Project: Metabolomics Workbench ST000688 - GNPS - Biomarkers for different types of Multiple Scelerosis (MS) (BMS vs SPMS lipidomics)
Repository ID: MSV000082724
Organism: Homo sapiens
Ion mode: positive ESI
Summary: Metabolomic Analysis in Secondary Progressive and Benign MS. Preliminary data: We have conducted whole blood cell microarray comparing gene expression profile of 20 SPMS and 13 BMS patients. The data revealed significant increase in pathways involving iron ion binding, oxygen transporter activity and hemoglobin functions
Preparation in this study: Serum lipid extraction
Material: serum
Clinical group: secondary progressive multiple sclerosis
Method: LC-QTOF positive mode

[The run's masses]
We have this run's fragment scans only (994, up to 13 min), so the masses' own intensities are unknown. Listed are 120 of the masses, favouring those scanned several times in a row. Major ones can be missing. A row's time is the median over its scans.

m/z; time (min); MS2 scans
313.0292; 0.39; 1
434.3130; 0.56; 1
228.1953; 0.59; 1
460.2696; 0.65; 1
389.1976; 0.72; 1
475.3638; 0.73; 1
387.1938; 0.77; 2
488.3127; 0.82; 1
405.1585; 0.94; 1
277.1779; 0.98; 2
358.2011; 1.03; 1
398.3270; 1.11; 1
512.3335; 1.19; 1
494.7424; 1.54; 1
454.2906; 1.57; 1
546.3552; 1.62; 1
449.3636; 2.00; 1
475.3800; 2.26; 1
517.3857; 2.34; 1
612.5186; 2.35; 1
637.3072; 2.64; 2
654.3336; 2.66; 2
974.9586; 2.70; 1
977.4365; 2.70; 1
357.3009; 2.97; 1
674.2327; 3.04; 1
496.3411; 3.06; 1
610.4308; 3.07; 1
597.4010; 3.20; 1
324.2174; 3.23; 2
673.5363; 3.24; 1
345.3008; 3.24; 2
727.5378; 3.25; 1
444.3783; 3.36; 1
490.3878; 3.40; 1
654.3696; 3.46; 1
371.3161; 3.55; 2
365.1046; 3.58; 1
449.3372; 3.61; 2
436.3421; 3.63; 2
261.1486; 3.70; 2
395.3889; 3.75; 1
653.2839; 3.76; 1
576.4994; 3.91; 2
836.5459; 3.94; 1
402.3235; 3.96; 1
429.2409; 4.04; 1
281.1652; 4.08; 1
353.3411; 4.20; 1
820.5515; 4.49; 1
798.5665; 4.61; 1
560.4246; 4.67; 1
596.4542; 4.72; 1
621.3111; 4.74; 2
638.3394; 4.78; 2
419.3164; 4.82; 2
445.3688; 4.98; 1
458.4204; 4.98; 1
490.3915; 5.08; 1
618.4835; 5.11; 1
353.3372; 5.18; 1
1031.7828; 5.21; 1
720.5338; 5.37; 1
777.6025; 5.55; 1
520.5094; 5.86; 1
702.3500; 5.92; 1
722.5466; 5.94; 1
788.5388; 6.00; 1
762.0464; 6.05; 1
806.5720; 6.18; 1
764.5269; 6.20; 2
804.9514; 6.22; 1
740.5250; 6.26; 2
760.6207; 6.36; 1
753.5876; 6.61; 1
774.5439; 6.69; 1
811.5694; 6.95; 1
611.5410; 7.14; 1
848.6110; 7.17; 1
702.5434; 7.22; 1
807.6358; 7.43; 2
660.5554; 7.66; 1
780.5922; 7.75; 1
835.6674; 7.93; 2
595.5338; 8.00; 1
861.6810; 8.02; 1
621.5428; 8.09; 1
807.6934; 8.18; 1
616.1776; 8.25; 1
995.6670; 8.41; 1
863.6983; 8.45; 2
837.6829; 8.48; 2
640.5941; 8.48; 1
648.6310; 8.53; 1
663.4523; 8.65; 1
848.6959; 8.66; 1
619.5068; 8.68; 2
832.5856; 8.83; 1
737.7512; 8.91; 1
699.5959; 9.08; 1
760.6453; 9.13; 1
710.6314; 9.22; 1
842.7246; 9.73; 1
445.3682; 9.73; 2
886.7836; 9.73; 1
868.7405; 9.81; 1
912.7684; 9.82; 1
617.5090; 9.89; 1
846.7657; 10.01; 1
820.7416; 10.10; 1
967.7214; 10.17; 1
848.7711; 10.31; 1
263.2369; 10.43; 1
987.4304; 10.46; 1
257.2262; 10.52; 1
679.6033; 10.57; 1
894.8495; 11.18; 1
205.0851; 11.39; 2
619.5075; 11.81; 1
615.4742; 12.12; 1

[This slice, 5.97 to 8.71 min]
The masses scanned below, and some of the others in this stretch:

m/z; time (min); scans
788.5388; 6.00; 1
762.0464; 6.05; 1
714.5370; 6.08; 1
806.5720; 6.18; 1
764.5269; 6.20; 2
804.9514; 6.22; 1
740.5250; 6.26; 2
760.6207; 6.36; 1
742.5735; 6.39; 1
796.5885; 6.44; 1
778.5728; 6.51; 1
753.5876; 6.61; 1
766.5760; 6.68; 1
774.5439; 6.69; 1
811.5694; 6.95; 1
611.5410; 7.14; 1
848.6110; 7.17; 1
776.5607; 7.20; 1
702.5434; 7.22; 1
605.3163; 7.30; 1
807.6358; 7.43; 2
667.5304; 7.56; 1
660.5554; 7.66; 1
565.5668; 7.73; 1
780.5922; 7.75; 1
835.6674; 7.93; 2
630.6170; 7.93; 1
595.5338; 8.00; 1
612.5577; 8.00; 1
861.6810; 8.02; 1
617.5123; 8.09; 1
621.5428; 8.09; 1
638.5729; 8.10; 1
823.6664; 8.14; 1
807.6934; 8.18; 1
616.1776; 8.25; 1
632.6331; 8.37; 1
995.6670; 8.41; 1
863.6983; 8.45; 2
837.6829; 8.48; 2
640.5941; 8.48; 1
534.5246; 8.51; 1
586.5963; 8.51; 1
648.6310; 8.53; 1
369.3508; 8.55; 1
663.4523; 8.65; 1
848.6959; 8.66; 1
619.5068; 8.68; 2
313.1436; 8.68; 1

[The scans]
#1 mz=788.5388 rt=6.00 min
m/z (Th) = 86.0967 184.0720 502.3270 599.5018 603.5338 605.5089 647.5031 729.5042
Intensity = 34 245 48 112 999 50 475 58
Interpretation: Ion formula probably C42H79NO10P+. This scan alone may not settle the call. Estimated probability 0.68.
Assigned peaks:
729.5042: C40H74O9P+
605.5089: C38H69O5+
603.5338: C39H71O4+
599.5018: C39H67O4+
502.3270: C26H49NO6P+
184.0720: C5H15NO4P+

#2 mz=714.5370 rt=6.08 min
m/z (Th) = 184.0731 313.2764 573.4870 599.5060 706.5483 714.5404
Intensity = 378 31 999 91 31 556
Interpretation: Candidate ion formulas, none certain: C40H78NO5P2+ 0.09.

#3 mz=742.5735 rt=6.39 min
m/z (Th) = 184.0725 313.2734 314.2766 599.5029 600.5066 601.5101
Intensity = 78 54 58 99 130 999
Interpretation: Ion formula probably C42H81NO7P+. This scan alone may not settle the call. Estimated probability 0.71.
Assigned peaks:
600.5066: C35H71NO4P+
599.5029: C39H67O4+
313.2734: C19H37O3+
184.0725: C5H15NO4P+

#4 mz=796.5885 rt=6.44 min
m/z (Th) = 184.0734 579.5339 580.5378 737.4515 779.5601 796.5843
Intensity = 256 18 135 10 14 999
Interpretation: Ion formula probably C45H83NO8P+. Estimated probability 0.65.
Assigned peaks:
796.5843: C45H83NO8P+ precursor
779.5601: C45H80O8P+
579.5339: C37H71O4+
184.0734: C5H15NO4P+

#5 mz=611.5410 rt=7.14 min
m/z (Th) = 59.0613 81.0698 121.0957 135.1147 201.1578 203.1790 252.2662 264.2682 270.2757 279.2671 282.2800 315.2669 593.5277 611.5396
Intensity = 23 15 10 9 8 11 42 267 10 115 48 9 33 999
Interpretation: Neutral losses: H2O to 593.5277. Fragments with one fitting formula: 81.0698 C6H9+, 59.0613 C2H7N2+.

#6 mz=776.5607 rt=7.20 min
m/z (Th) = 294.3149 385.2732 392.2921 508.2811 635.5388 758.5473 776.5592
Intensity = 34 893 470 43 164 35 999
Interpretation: Tentatively the lipid PE O-40:7 (C45H78NO7P, [M+H]+). Estimated probability 0.51.
Assigned peaks:
776.5592: C45H79NO7P+ precursor
635.5388: C43H71O3+
508.2811: C27H43NO6P+
385.2732: C25H37O3+

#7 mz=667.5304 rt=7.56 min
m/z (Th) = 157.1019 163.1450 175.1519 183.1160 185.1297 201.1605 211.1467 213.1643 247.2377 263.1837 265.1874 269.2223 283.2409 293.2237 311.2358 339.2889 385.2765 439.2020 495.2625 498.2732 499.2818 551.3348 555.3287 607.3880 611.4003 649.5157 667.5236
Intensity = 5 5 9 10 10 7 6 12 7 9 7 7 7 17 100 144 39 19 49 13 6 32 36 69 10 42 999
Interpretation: Ion formula probably C41H72NaO5+. The call may need more than this one scan. Estimated probability 0.65.
Assigned peaks:
667.5236: C41H72NaO5+ precursor
649.5157: C41H70NaO4+
339.2889: C21H39O3+
283.2409: C21H31+
263.1837: C13H27O5+
213.1643: C16H21+
211.1467: C16H19+
183.1160: C14H15+

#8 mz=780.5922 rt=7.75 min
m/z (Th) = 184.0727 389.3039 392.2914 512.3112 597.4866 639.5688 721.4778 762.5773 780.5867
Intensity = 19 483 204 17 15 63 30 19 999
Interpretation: Tentatively the lipid PE O-40:5 (C45H82NO7P, [M+H]+). Estimated probability 0.52.
Assigned peaks:
780.5867: C45H83NO7P+ precursor
639.5688: C43H75O3+
389.3039: C25H41O3+
184.0727: C5H15NO4P+

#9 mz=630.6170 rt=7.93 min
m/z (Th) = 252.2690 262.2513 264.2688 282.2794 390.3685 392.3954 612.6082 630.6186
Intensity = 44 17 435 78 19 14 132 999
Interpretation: Cer 18:1;O2/24:1, C42H81NO3, [M+H-H2O]+; ceramide by its class-specific fragments. Double-bond positions are not determined.
Assigned peaks:
630.6186: C42H80NO2+ precursor
612.6082: C42H78NO+
282.2794: C18H36NO+
264.2688: C18H34N+
252.2690: C17H34N+

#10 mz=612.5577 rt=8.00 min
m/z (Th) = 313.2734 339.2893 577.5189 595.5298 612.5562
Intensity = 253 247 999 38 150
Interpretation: The fragments point to diacylglycerol: DG 16:0_18:1, C37H70O5, [M+NH4]+.
Assigned peaks:
612.5562: C37H74NO5+ precursor
577.5189: C37H69O4+
339.2893: C21H39O3+
313.2734: C19H37O3+

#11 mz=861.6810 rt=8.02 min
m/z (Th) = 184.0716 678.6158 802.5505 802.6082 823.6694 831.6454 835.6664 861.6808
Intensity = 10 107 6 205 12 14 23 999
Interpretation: Tentatively the lipid SM 44:3;O2 (C49H95N2O6P, [M+Na]+). Another ion of the same compound would help confirm this. Estimated probability 0.70.
Assigned peaks:
861.6808: C49H95N2NaO6P+ precursor
802.6082: C46H86NNaO6P+

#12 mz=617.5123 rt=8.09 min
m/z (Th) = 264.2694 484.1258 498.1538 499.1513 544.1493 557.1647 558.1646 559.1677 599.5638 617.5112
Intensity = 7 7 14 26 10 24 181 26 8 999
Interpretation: Ion formula probably C37H70NaO5+. Another ion of the same compound would help confirm this.

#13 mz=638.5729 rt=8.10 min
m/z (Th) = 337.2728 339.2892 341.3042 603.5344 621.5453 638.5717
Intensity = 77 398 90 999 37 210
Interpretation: [M+NH4]+ of DG 18:1_18:1, C39H72O5 (rule-based lipid annotation). Double-bond positions are not determined.
Assigned peaks:
638.5717: C39H76NO5+ precursor
603.5344: C39H71O4+
341.3042: C21H41O3+
339.2892: C21H39O3+
337.2728: C21H37O3+

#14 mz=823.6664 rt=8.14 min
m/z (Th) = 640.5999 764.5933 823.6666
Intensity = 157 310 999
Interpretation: Lipid SM 41:1;O2 (C46H93N2O6P, [M+Na]+); chains and positions are not fixed. Estimated probability 0.95.
Assigned peaks:
823.6666: C46H93N2NaO6P+ precursor
764.5933: C43H84NNaO6P+

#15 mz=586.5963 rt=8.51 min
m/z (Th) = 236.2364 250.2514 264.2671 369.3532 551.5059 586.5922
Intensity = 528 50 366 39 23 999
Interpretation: C40H76NO+; most likely C40H79NO3 as [M+H-2H2O]+. No structure assigned. Estimated probability 0.83.
Assigned peaks:
586.5922: C40H76NO+ precursor
264.2671: C18H34N+
250.2514: C17H32N+
236.2364: C16H30N+

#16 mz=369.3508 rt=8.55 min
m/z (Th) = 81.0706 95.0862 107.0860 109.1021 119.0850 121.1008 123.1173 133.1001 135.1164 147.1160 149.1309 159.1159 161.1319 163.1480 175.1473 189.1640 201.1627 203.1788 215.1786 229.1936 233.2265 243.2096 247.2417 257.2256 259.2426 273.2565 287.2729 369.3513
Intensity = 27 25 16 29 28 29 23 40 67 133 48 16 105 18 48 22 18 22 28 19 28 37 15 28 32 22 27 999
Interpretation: The ion is C27H45+. Estimated probability 1.00.
Assigned peaks:
369.3513: C27H45+ precursor
287.2729: C21H35+
273.2565: C20H33+
259.2426: C19H31+
257.2256: C19H29+
247.2417: C18H31+
243.2096: C18H27+
233.2265: C17H29+
229.1936: C17H25+
215.1786: C16H23+
203.1788: C15H23+
201.1627: C15H21+
189.1640: C14H21+
175.1473: C13H19+
163.1480: C12H19+
161.1319: C12H17+
159.1159: C12H15+
147.1160: C11H15+
135.1164: C10H15+
133.1001: C10H13+
123.1173: C9H15+
121.1008: C9H13+
119.0850: C9H11+
107.0860: C8H11+
95.0862: C7H11+
81.0706: C6H9+

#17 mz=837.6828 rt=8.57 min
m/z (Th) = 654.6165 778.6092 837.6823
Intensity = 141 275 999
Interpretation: Lipid SM 42:1;O2 (C47H95N2O6P, [M+Na]+); chains and positions are not fixed. Estimated probability 0.94.
Assigned peaks:
837.6823: C47H95N2NaO6P+ precursor
778.6092: C44H86NNaO6P+

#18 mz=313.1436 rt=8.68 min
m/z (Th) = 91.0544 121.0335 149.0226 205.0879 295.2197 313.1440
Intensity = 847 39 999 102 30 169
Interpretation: Benzyl butyl phthalate, CCCCOC(=O)c1ccccc1C(=O)OCc1ccccc1 or a close isomer (C19H20O4, [M+H]+). Estimated probability 0.96. Likely class: Benzene and substituted derivatives.
Candidates for C19H20O4 [M+H]+, with the chance of each:
Benzyl butyl phthalate, CCCCOC(=O)c1ccccc1C(=O)OCc1ccccc1, p=0.42
not listed, p=0.58
Assigned peaks:
313.1440: C19H21O4+ precursor
149.0226: C8H5O3+
91.0544: C7H7+

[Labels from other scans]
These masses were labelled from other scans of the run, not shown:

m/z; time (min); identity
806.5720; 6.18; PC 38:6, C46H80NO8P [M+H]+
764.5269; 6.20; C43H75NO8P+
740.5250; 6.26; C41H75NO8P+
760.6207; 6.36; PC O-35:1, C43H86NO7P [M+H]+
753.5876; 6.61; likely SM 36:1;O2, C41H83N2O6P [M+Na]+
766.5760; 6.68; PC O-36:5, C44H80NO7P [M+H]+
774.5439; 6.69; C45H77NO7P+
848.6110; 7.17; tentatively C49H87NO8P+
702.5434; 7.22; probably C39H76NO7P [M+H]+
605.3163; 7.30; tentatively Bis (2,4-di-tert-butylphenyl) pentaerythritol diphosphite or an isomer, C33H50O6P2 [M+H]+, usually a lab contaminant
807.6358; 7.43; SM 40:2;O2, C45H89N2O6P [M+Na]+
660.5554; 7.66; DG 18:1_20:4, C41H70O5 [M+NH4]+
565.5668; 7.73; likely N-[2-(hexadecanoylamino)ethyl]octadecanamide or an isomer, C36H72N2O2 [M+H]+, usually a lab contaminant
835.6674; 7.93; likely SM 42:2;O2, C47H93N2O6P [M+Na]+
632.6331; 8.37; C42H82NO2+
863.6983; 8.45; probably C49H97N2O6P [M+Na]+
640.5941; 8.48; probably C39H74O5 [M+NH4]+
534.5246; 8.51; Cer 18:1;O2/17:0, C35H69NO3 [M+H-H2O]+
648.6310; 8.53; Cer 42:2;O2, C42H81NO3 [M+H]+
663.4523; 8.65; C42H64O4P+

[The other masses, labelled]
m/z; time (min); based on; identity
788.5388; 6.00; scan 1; tentatively C42H79NO10P+
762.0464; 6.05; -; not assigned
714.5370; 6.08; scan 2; not assigned
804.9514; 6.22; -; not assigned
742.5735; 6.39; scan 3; tentatively C42H81NO7P+
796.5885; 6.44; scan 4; tentatively C45H83NO8P+
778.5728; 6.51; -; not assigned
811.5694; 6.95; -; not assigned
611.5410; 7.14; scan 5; not assigned
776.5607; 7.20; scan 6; tentatively PE O-40:7, C45H78NO7P [M+H]+
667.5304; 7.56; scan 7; tentatively C41H72NaO5+
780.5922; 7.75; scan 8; tentatively PE O-40:5, C45H82NO7P [M+H]+
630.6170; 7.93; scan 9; Cer 18:1;O2/24:1, C42H81NO3 [M+H-H2O]+
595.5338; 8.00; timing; probably [M+H]+ of the molecule that gives 612.5577 (DG 16:0_18:1)
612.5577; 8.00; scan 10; DG 16:0_18:1, C37H70O5 [M+NH4]+
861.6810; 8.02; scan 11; tentatively SM 44:3;O2, C49H95N2O6P [M+Na]+
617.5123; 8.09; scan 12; tentatively C37H70NaO5+
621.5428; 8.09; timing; probably [M+H]+ of the molecule that gives 638.5729 (DG 18:1_18:1)
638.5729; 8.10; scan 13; DG 18:1_18:1, C39H72O5 [M+NH4]+
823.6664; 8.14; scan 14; SM 41:1;O2, C46H93N2O6P [M+Na]+
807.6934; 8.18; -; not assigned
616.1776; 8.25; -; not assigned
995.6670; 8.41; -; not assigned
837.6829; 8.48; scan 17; SM 42:1;O2, C47H95N2O6P [M+Na]+
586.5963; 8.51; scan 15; probably C40H79NO3 [M+H-2H2O]+
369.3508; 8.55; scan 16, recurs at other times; C27H45+ (perhaps background, or a peak's tail)
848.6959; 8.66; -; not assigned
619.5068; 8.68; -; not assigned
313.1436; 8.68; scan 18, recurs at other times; Benzyl butyl phthalate or an isomer, C19H20O4 [M+H]+, usually a lab contaminant (perhaps background, or a peak's tail)

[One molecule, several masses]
- At 8.00 min, 2 masses probably come from one molecule, DG 16:0_18:1 (C37H70O5): 612.5577 [M+NH4]+ and 595.5338 [M+H]+.
- At 8.10 min, 2 masses probably come from one molecule, DG 18:1_18:1 (C39H72O5): 638.5729 [M+NH4]+ and 621.5428 [M+H]+.